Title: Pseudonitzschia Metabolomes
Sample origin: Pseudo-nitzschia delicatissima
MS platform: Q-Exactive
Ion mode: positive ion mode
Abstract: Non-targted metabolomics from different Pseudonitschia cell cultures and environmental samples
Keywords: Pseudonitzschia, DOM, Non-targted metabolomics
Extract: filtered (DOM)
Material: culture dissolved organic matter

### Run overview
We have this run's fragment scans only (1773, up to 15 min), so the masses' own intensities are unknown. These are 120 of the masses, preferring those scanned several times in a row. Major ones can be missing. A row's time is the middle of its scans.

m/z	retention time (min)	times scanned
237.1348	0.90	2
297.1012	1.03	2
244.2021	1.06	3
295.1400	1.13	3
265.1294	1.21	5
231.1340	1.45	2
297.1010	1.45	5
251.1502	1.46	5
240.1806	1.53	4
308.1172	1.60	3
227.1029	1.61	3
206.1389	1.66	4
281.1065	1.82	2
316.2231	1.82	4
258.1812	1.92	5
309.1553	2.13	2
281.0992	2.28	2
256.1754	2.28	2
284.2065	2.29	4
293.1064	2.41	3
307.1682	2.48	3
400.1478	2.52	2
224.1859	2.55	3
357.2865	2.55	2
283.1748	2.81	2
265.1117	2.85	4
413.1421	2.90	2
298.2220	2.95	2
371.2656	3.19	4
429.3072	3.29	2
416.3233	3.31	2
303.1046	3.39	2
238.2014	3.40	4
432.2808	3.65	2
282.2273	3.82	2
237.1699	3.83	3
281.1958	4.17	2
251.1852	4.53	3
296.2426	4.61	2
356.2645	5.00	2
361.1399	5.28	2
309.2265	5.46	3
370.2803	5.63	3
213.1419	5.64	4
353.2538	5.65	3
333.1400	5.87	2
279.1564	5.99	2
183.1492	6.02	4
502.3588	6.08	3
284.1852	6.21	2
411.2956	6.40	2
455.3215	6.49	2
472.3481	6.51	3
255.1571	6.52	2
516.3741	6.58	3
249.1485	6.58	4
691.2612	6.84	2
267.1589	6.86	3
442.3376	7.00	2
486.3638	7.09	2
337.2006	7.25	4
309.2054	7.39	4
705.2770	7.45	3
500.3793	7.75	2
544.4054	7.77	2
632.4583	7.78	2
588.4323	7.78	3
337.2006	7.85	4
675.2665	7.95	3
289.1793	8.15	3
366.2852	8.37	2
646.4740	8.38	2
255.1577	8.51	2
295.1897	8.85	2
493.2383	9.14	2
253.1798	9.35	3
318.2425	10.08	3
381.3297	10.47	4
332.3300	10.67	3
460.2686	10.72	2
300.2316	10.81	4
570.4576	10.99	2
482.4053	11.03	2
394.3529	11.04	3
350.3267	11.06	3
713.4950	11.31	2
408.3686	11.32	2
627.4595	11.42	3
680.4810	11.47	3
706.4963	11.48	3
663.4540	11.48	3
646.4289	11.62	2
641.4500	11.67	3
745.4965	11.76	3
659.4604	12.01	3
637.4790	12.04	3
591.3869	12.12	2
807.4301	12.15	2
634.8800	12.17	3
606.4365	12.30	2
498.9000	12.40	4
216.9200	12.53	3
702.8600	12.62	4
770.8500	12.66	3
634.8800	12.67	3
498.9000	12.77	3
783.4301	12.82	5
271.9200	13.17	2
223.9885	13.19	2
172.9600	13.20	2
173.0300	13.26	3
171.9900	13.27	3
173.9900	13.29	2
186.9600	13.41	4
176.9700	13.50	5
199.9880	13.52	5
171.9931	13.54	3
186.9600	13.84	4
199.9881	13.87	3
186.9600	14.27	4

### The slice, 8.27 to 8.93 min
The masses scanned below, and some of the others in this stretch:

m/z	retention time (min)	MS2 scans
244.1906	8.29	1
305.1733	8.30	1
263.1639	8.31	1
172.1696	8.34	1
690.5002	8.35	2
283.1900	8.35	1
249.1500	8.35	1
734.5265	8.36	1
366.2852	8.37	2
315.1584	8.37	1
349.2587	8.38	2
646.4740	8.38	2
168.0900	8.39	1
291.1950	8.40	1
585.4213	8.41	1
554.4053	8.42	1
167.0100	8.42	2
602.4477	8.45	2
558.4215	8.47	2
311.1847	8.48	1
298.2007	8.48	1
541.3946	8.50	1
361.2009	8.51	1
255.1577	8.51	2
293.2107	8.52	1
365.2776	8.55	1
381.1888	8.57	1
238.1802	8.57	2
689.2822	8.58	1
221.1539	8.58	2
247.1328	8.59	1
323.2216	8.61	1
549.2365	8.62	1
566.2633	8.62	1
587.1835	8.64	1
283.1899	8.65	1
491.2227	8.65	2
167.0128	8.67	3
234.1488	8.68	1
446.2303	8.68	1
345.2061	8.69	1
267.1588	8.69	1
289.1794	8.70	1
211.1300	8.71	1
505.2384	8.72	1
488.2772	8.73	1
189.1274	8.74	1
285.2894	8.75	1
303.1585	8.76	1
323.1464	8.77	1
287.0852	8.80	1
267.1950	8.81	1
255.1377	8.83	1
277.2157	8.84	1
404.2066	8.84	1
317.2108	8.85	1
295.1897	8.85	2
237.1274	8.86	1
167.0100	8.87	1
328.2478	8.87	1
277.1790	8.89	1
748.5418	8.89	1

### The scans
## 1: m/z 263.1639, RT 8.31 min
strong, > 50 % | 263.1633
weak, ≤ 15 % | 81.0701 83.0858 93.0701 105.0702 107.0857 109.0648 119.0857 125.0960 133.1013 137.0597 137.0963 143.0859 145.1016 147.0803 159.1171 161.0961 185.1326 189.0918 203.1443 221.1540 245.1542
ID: Composition C16H23O3+; not identified further.
Annotated peaks: 81.0701: C6H9+ | 83.0858: C6H11+ | 93.0701: C7H9+ | 105.0702: C8H9+ | 107.0857: C8H11+ | 109.0648: C7H9O+ | 119.0857: C9H11+ | 125.0960: C8H13O+ | 133.1013: C10H13+ | 137.0597: C8H9O2+ | 137.0963: C9H13O+ | 143.0859: C11H11+ | 145.1016: C11H13+ | 147.0803: C10H11O+ | 159.1171: C12H15+ | 161.0961: C11H13O+ | 185.1326: C14H17+ (C2H6O3 lost) | 189.0918: C12H13O2+ (C4H10O lost) | 221.1540: C14H21O2+ (C2H2O lost) | 245.1542: C16H21O2+ (H2O lost) | 263.1633: C16H23O3+ precursor

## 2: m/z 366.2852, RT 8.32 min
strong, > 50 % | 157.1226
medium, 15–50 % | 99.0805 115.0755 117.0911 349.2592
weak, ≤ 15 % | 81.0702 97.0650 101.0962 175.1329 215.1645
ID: Ion C18H40NO6+, likely [M+NH4]+ of C18H36O6; structure open.
Annotated peaks: 81.0702: C6H9+ | 97.0650: C6H9O+ | 99.0805: C6H11O+ | 101.0962: C6H13O+ | 115.0755: C6H11O2+ | 117.0911: C6H13O2+ | 157.1226: C9H17O2+ | 175.1329: C9H19O3+ | 349.2592: C18H37O6+ (NH3 lost)
Possible structures for C18H36O6 [M+NH4]+ (probability): 0.17 C=CCOCC(C)OCC(C)OCC(C)OCC(C)OCC(C)O | 0.11 CC1COC(C)COC(C)COC(C)COC(C)COC(C)CO1 | 0.07 1,5,9,13,17,21-hexaoxacyclotetracosane, C1COCCCOCCCOCCCOCCCOCCCOC1 | 0.04 C=CCOC(C)COC(C)COC(C)COC(C)COC(C)CO | 0.61 other

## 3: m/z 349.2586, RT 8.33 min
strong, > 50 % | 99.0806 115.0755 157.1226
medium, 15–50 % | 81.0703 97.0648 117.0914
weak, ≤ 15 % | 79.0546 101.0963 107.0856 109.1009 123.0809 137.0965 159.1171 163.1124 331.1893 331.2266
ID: Elutes with scan 2, and together they fit one molecule, C18H36O6, as [M+NH4]+ there and [M+H]+ here. So this ion is probably C18H37O6+.
Annotated peaks: 79.0546: C6H7+ | 81.0703: C6H9+ | 97.0648: C6H9O+ | 99.0806: C6H11O+ | 101.0963: C6H13O+ | 107.0856: C8H11+ | 109.1009: C8H13+ | 115.0755: C6H11O2+ | 117.0914: C6H13O2+ | 123.0809: C8H11O+ | 137.0965: C9H13O+ | 157.1226: C9H17O2+ | 159.1171: C12H15+ | 163.1124: C11H15O+

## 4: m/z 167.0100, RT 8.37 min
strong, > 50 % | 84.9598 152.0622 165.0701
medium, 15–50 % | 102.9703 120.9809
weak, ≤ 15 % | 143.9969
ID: Probably not a sample metabolite as such: calcium adduct ion, CaC3H8N2O2Na+. This scan alone may not settle the call.

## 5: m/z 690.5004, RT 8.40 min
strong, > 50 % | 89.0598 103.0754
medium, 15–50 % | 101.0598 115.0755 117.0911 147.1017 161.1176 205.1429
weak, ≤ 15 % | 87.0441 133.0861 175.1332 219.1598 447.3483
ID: Ion C33H72NO13+, likely [M+NH4]+ of C33H68O13; structure open.
Annotated peaks: 87.0441: C4H7O2+ | 89.0598: C4H9O2+ | 101.0598: C5H9O2+ | 103.0754: C5H11O2+ | 115.0755: C6H11O2+ | 117.0911: C6H13O2+ | 133.0861: C6H13O3+ | 147.1017: C7H15O3+ | 161.1176: C8H17O3+ | 175.1332: C9H19O3+ | 205.1429: C10H21O4+ | 219.1598: C11H23O4+

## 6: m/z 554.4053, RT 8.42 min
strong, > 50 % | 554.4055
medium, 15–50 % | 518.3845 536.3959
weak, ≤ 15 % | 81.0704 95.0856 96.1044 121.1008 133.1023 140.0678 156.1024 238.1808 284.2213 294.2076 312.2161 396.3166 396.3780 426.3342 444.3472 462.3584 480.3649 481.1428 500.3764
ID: Composition C31H56NO7+; not identified further.
Annotated peaks: 81.0704: C6H9+ | 95.0856: C7H11+ | 121.1008: C9H13+ | 156.1024: C8H14NO2+ | 238.1808: C14H24NO2+ | 284.2213: C16H30NO3+ | 294.2076: C17H28NO3+ | 312.2161: C17H30NO4+ | 444.3472: C28H46NO3+ | 462.3584: C28H48NO4+ (C3H8O3 lost) | 518.3845: C31H52NO5+ (2 H2O lost) | 536.3959: C31H54NO6+ (H2O lost) | 554.4055: C31H56NO7+ precursor

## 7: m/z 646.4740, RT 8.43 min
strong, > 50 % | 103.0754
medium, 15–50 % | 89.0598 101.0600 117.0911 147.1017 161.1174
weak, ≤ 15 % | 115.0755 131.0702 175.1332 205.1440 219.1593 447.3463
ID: Ion C31H68NO12+, likely [M+NH4]+ of C31H64O12; structure open.
Annotated peaks: 89.0598: C4H9O2+ | 101.0600: C5H9O2+ | 103.0754: C5H11O2+ | 115.0755: C6H11O2+ | 117.0911: C6H13O2+ | 131.0702: C6H11O3+ | 147.1017: C7H15O3+ | 161.1174: C8H17O3+ | 175.1332: C9H19O3+ | 205.1440: C10H21O4+ | 219.1593: C11H23O4+

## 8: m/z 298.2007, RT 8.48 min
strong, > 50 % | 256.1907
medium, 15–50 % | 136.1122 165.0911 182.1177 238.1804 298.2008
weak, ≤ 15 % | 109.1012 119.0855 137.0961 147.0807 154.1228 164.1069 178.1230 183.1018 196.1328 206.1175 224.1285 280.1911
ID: Ion formula probably C16H28NO4+.
Annotated peaks: 109.1012: C8H13+ | 119.0855: C9H11+ | 136.1122: C9H14N+ | 137.0961: C9H13O+ | 147.0807: C10H11O+ | 154.1228: C9H16NO+ | 164.1069: C10H14NO+ | 165.0911: C10H13O2+ | 178.1230: C11H16NO+ | 182.1177: C10H16NO2+ | 183.1018: C10H15O3+ | 196.1328: C11H18NO2+ | 224.1285: C12H18NO3+ (C4H10O lost) | 238.1804: C14H24NO2+ (C2H4O2 lost) | 256.1907: C14H26NO3+ (C2H2O lost) | 280.1911: C16H26NO3+ (H2O lost) | 298.2008: C16H28NO4+ precursor

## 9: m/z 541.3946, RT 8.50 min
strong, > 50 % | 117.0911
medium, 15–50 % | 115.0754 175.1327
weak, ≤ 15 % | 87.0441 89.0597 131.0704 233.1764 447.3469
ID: [M+H]+ of C27H56O10; best candidate, uncertain: PPG (9), CC(O)COC(C)COC(C)COC(C)COC(C)COC(C)COC(C)COC(C)COC(C)CO.
Annotated peaks: 87.0441: C4H7O2+ | 89.0597: C4H9O2+ | 115.0754: C6H11O2+ | 117.0911: C6H13O2+ | 131.0704: C6H11O3+ | 175.1327: C9H19O3+
Possible structures for C27H56O10 [M+H]+ (probability): 0.66 PPG (9), CC(O)COC(C)COC(C)COC(C)COC(C)COC(C)COC(C)COC(C)COC(C)CO | 0.34 other

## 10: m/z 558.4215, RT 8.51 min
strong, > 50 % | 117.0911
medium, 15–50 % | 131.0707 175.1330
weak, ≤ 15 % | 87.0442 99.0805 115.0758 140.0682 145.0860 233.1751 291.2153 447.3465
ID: Comes out with scan 9, and the two masses fit one molecule, C27H56O10, as [M+H]+ there and [M+NH4]+ here. [M+NH4]+ of C27H56O10; best candidate, uncertain: PPG (9), CC(O)COC(C)COC(C)COC(C)COC(C)COC(C)COC(C)COC(C)COC(C)CO.
Annotated peaks: 87.0442: C4H7O2+ | 99.0805: C6H11O+ | 115.0758: C6H11O2+ | 117.0911: C6H13O2+ | 131.0707: C6H11O3+ | 145.0860: C7H13O3+ | 175.1330: C9H19O3+ | 233.1751: C12H25O4+
Possible structures for C27H56O10 [M+NH4]+ (probability): 0.66 PPG (9), CC(O)COC(C)COC(C)COC(C)COC(C)COC(C)COC(C)COC(C)COC(C)CO | 0.34 other

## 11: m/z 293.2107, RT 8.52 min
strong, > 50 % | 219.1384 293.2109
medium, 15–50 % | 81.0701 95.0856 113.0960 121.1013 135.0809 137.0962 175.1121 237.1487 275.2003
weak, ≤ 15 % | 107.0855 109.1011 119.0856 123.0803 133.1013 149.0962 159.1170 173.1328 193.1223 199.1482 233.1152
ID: Composition C18H29O3+; not identified further.
Annotated peaks: 81.0701: C6H9+ | 95.0856: C7H11+ | 107.0855: C8H11+ | 109.1011: C8H13+ | 113.0960: C7H13O+ | 119.0856: C9H11+ | 121.1013: C9H13+ | 123.0803: C8H11O+ | 133.1013: C10H13+ | 135.0809: C9H11O+ | 137.0962: C9H13O+ | 149.0962: C10H13O+ | 159.1170: C12H15+ | 173.1328: C13H17+ | 175.1121: C12H15O+ | 193.1223: C12H17O2+ | 199.1482: C15H19+ | 219.1384: C14H19O2+ (C4H10O lost) | 237.1487: C14H21O3+ (C4H8 lost) | 275.2003: C18H27O2+ (H2O lost) | 293.2109: C18H29O3+ precursor

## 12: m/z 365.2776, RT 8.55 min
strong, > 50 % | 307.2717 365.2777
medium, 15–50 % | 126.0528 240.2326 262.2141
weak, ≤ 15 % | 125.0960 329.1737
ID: [M+Na]+ of C19H38N2O3: Lauramidopropyl betaine, CCCCCCCCCCCC(=O)NCCC[N+](C)(C)CC(=O)[O-], or an isomer much like it. Class: Carboxylic acids and derivatives.
Annotated peaks: 125.0960: C8H13O+ | 126.0528: C4H9NNaO2+ | 240.2326: C15H30NO+ | 262.2141: C15H29NNaO+ | 307.2717: C17H36N2NaO+ (C2H2O2 lost) | 365.2777: C19H38N2NaO3+ precursor

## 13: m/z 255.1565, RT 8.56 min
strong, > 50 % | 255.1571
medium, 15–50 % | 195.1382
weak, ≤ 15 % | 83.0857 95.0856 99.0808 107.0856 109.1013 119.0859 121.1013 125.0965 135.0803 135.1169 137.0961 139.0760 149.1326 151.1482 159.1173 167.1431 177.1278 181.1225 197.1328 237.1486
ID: Ion C12H24NaO4+, likely [M+Na]+ of C12H24O4; structure open.
Annotated peaks: 83.0857: C6H11+ | 95.0856: C7H11+ | 99.0808: C6H11O+ | 107.0856: C8H11+ | 109.1013: C8H13+ | 119.0859: C9H11+ | 121.1013: C9H13+ | 125.0965: C8H13O+ | 135.0803: C9H11O+ | 135.1169: C10H15+ | 137.0961: C9H13O+ | 139.0760: C8H11O2+ | 149.1326: C11H17+ | 151.1482: C11H19+ | 159.1173: C12H15+ | 167.1431: C11H19O+ | 177.1278: C12H17O+ | 181.1225: C11H17O2+ | 195.1382: C12H19O2+ | 255.1571: C12H24NaO4+ precursor

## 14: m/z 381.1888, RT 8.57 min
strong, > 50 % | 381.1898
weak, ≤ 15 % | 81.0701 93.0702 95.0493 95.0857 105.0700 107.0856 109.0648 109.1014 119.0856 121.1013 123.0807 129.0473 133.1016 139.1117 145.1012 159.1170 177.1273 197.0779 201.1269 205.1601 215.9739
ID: Small ions: 159.1170 C12H15+, 145.1012 C11H13+, 139.1117 C9H15O+, 133.1016 C10H13+, 123.0807 C8H11O+, 121.1013 C9H13+, 119.0856 C9H11+, 109.1014 C8H13+, 109.0648 C7H9O+, 107.0856 C8H11+, 105.0700 C8H9+, 95.0857 C7H11+, 95.0493 C6H7O+, 93.0702 C7H9+, 81.0701 C6H9+. Ranked ion formulas (unconfirmed): C18H30NaO7+ 0.23.

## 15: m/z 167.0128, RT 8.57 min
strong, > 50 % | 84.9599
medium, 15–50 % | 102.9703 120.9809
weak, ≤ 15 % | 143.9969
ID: Likely inorganic or metal-containing ion.

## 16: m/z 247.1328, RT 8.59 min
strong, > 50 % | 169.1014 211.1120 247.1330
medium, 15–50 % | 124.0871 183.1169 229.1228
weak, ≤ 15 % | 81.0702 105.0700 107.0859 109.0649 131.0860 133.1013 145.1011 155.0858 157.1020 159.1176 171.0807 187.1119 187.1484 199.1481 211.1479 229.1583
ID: Composition C15H19O3+; not identified further.
Annotated peaks: 81.0702: C6H9+ | 105.0700: C8H9+ | 107.0859: C8H11+ | 109.0649: C7H9O+ | 131.0860: C10H11+ | 133.1013: C10H13+ | 145.1011: C11H13+ | 155.0858: C12H11+ (C3H8O3 lost) | 157.1020: C12H13+ (C3H6O3 lost) | 159.1176: C12H15+ (C3H4O3 lost) | 169.1014: C13H13+ (C2H6O3 lost) | 171.0807: C12H11O+ (C3H8O2 lost) | 183.1169: C14H15+ (CH2O2 + H2O lost) | 187.1119: C13H15O+ (C2H4O2 lost) | 211.1120: C15H15O+ (2 H2O lost) | 229.1228: C15H17O2+ (H2O lost) | 247.1330: C15H19O3+ precursor

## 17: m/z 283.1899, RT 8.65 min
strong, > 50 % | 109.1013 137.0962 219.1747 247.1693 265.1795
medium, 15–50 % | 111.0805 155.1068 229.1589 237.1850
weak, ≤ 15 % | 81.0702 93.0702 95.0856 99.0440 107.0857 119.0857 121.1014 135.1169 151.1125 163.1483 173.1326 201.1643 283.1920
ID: Composition C16H27O4+; not identified further.
Annotated peaks: 81.0702: C6H9+ | 93.0702: C7H9+ | 95.0856: C7H11+ | 99.0440: C5H7O2+ | 107.0857: C8H11+ | 109.1013: C8H13+ | 111.0805: C7H11O+ | 119.0857: C9H11+ | 121.1014: C9H13+ | 135.1169: C10H15+ | 137.0962: C9H13O+ | 151.1125: C10H15O+ | 155.1068: C9H15O2+ | 163.1483: C12H19+ | 173.1326: C13H17+ | 201.1643: C15H21+ | 219.1747: C15H23O+ (CH2O2 + H2O lost) | 229.1589: C16H21O+ (3 H2O lost) | 237.1850: C15H25O2+ (CH2O2 lost) | 247.1693: C16H23O2+ (2 H2O lost) | 265.1795: C16H25O3+ (H2O lost) | 283.1920: C16H27O4+ precursor

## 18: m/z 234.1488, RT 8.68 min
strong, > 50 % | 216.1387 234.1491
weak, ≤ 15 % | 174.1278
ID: Composition C14H20NO2+; not identified further.
Annotated peaks: 174.1278: C12H16N+ (C2H4O2 lost) | 216.1387: C14H18NO+ (H2O lost) | 234.1491: C14H20NO2+ precursor

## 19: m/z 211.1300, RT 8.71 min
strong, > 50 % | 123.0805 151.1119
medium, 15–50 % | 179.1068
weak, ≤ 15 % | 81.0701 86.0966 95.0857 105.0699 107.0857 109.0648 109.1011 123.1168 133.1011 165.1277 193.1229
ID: Not annotated.

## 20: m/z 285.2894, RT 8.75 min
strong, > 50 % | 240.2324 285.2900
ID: [M+H]+ of C17H36N2O; probably N-[3-(Dimethylamino)propyl]dodecanamide, CCCCCCCCCCCC(=O)NCCCN(C)C or a near isomer. Class: Fatty Acyls.
Annotated peaks: 240.2324: C15H30NO+ (C2H7N lost) | 285.2900: C17H37N2O+ precursor

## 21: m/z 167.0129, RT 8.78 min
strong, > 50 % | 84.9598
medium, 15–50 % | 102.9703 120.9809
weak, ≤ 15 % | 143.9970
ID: Likely inorganic or metal-containing ion.

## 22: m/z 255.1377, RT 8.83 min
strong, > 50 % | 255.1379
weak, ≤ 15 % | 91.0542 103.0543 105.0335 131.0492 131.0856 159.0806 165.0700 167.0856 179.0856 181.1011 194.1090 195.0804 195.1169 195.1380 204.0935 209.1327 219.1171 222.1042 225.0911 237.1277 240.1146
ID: Composition C17H19O2+; not identified further.
Annotated peaks: 91.0542: C7H7+ | 103.0543: C8H7+ | 105.0335: C7H5O+ | 131.0492: C9H7O+ | 131.0856: C10H11+ | 159.0806: C11H11O+ (C6H8O lost) | 165.0700: C13H9+ (C4H10O2 lost) | 167.0856: C13H11+ (C4H8O2 lost) | 179.0856: C14H11+ (C3H8O2 lost) | 181.1011: C14H13+ (C3H6O2 lost) | 194.1090: C15H14+• | 195.0804: C14H11O+ (C3H8O lost) | 195.1169: C15H15+ (C2H4O2 lost) | 204.0935: C16H12+• | 209.1327: C16H17+ (CH2O2 lost) | 219.1171: C17H15+ (2 H2O lost) | 222.1042: C16H14O+• | 225.0911: C15H13O2+ (C2H6 lost) | 237.1277: C17H17O+ (H2O lost) | 240.1146: C16H16O2+• | 255.1379: C17H19O2+ precursor

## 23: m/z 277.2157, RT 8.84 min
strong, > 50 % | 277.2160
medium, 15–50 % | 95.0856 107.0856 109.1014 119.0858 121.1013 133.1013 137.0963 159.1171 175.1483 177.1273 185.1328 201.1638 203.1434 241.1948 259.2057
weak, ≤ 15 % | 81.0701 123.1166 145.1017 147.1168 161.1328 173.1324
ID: Composition C18H29O2+; not identified further.
Annotated peaks: 81.0701: C6H9+ | 95.0856: C7H11+ | 107.0856: C8H11+ | 109.1014: C8H13+ | 119.0858: C9H11+ | 121.1013: C9H13+ | 123.1166: C9H15+ | 133.1013: C10H13+ | 137.0963: C9H13O+ | 145.1017: C11H13+ | 147.1168: C11H15+ | 159.1171: C12H15+ | 161.1328: C12H17+ | 173.1324: C13H17+ | 175.1483: C13H19+ | 177.1273: C12H17O+ | 201.1638: C15H21+ (C3H8O2 lost) | 203.1434: C14H19O+ (C4H10O lost) | 241.1948: C18H25+ (2 H2O lost) | 259.2057: C18H27O+ (H2O lost) | 277.2160: C18H29O2+ precursor

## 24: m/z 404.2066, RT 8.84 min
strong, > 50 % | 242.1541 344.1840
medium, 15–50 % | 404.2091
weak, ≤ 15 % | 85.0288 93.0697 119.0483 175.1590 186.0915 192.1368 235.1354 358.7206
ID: Ion formula probably C22H30NO6+.
Annotated peaks: 85.0288: C4H5O2+ | 93.0697: C7H9+ | 119.0483: C8H7O+ | 186.0915: C12H12NO+ | 242.1541: C16H20NO+ | 404.2091: C22H30NO6+ precursor
Possible structures for C22H29NO6 [M+H]+ (probability): 0.11 CC(CCc1ccc(OC2OC(CO)C(O)C(O)C2O)cc1)Nc1ccccc1 | 0.04 CCc1ccc(Cc2c(C)cc(C)nc2OC2OC(CO)C(O)C(O)C2O)cc1 | 0.04 CCc1ccc(Cc2ccc(NC)cc2OC2OC(CO)C(O)C(O)C2O)cc1 | 0.81 other

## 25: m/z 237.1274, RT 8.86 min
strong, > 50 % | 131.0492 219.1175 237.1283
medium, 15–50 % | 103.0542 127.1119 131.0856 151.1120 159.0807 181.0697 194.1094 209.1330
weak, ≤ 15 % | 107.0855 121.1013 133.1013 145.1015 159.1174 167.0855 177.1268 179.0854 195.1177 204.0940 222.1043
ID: Composition C17H17O+; not identified further.
Annotated peaks: 103.0542: C8H7+ | 107.0855: C8H11+ | 121.1013: C9H13+ | 131.0492: C9H7O+ | 131.0856: C10H11+ | 133.1013: C10H13+ | 145.1015: C11H13+ (C6H4O lost) | 159.0807: C11H11O+ (C6H6 lost) | 167.0855: C13H11+ (C4H6O lost) | 179.0854: C14H11+ (C3H6O lost) | 194.1094: C15H14+• | 195.1177: C15H15+ (C2H2O lost) | 209.1330: C16H17+ (CO lost) | 219.1175: C17H15+ (H2O lost) | 222.1043: C16H14O+• | 237.1283: C17H17O+ precursor

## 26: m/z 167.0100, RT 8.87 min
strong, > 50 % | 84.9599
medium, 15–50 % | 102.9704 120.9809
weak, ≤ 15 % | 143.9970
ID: Probably not a sample metabolite as such: calcium adduct ion, CaC3H8N2O2Na+.

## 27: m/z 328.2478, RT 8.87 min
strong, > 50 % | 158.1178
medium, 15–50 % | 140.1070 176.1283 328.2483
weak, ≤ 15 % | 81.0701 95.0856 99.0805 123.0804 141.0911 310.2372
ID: [M+H]+ of C18H33NO4; probably CC(C)CC1NC(=O)CCCCCCCC(C)OC(=O)CC1O or a near isomer.
Annotated peaks: 81.0701: C6H9+ | 95.0856: C7H11+ | 99.0805: C6H11O+ | 123.0804: C8H11O+ | 140.1070: C8H14NO+ | 141.0911: C8H13O2+ | 158.1178: C8H16NO2+ | 176.1283: C8H18NO3+ | 310.2372: C18H32NO3+ (H2O lost) | 328.2483: C18H34NO4+ precursor
Possible structures for C18H33NO4 [M+H]+ (probability): 0.32 CC(C)CC1NC(=O)CCCCCCCC(C)OC(=O)CC1O | 0.68 other

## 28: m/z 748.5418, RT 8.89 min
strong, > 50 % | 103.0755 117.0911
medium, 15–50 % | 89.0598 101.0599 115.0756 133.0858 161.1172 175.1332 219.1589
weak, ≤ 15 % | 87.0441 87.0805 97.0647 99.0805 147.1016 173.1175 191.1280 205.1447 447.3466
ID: Ion C36H78NO14+, likely [M+NH4]+ of C36H74O14; structure open. Class: Organooxygen compounds.
Annotated peaks: 87.0441: C4H7O2+ | 87.0805: C5H11O+ | 89.0598: C4H9O2+ | 97.0647: C6H9O+ | 99.0805: C6H11O+ | 101.0599: C5H9O2+ | 103.0755: C5H11O2+ | 115.0756: C6H11O2+ | 117.0911: C6H13O2+ | 133.0858: C6H13O3+ | 147.1016: C7H15O3+ | 161.1172: C8H17O3+ | 173.1175: C9H17O3+ | 175.1332: C9H19O3+ | 191.1280: C9H19O4+ | 219.1589: C11H23O4+

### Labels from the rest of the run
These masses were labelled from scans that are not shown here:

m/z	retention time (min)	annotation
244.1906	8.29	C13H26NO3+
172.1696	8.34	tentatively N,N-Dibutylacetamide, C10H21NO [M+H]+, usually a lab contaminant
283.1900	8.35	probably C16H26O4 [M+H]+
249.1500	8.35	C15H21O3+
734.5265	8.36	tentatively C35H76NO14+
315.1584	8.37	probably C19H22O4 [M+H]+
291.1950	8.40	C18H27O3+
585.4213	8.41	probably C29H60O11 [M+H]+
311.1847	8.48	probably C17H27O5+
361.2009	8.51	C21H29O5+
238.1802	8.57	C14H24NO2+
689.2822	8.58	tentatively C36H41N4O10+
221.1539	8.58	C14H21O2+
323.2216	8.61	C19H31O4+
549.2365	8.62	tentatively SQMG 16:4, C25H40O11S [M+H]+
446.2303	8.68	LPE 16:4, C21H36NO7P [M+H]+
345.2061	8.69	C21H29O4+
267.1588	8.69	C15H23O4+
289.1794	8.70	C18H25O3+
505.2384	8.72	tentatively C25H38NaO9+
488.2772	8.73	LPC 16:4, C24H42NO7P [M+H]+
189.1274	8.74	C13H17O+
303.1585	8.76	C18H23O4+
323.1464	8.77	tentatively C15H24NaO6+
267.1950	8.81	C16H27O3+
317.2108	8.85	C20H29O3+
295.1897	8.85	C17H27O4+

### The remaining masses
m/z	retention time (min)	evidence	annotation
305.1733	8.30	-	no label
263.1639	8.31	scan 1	C16H23O3+
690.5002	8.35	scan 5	probably C33H68O13 [M+NH4]+
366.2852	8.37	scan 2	probably C18H36O6 [M+NH4]+
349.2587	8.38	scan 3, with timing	probably [M+H]+ of the molecule that gives 366.2852 (C18H36O6)
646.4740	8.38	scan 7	probably C31H64O12 [M+NH4]+
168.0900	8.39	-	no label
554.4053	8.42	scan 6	C31H56NO7+
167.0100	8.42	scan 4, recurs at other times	probably a calcium adduct ion (perhaps background, or a peak's tail)
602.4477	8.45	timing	probably [M+NH4]+ of the molecule that gives 585.4213 (C29H60O11)
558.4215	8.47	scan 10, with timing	probably [M+NH4]+ of the molecule that gives 541.3946 (tentatively PPG (9)), usually a lab contaminant
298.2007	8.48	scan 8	tentatively C16H28NO4+
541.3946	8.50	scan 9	tentatively PPG (9), C27H56O10 [M+H]+, usually a lab contaminant
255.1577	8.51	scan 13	probably C12H24O4 [M+Na]+
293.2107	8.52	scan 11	C18H29O3+
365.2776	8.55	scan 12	Lauramidopropyl betaine or an isomer, C19H38N2O3 [M+Na]+, usually a lab contaminant
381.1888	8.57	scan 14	no label
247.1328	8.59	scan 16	C15H19O3+
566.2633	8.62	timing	probably [M+NH4]+ of the molecule that gives 549.2365 (tentatively SQMG 16:4)
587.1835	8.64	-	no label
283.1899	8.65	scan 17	C16H27O4+
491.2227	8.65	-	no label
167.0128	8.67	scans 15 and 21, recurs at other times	probably an inorganic or metal-containing ion (perhaps background, or a peak's tail)
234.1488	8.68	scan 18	C14H20NO2+
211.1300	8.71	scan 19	no label
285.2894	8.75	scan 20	likely N-[3-(Dimethylamino)propyl]dodecanamide or an isomer, C17H36N2O [M+H]+, usually a lab contaminant
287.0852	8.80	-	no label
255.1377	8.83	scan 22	C17H19O2+
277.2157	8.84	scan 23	C18H29O2+
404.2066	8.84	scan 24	tentatively C22H30NO6+
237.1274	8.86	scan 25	C17H17O+
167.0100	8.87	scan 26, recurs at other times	probably a calcium adduct ion (perhaps background, or a peak's tail)
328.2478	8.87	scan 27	likely CC(C)CC1NC(=O)CCCCCCCC(C)OC(=O)CC1O or an isomer, C18H33NO4 [M+H]+
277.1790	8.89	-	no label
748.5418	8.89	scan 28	probably C36H74O14 [M+NH4]+

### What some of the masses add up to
- At 8.37 min, 2 masses probably come from one molecule, C18H36O6: 366.2852 [M+NH4]+ and 349.2587 [M+H]+.
- At 8.41 min, 2 masses probably come from one molecule, C29H60O11: 585.4213 [M+H]+ and 602.4477 [M+NH4]+.
- At 8.50 min, 2 masses probably come from one molecule, tentatively PPG (9) (C27H56O10), usually a lab contaminant: 541.3946 [M+H]+ and 558.4215 [M+NH4]+.
- At 8.62 min, 2 masses probably come from one molecule, tentatively SQMG 16:4 (C25H40O11S): 549.2365 [M+H]+ and 566.2633 [M+NH4]+.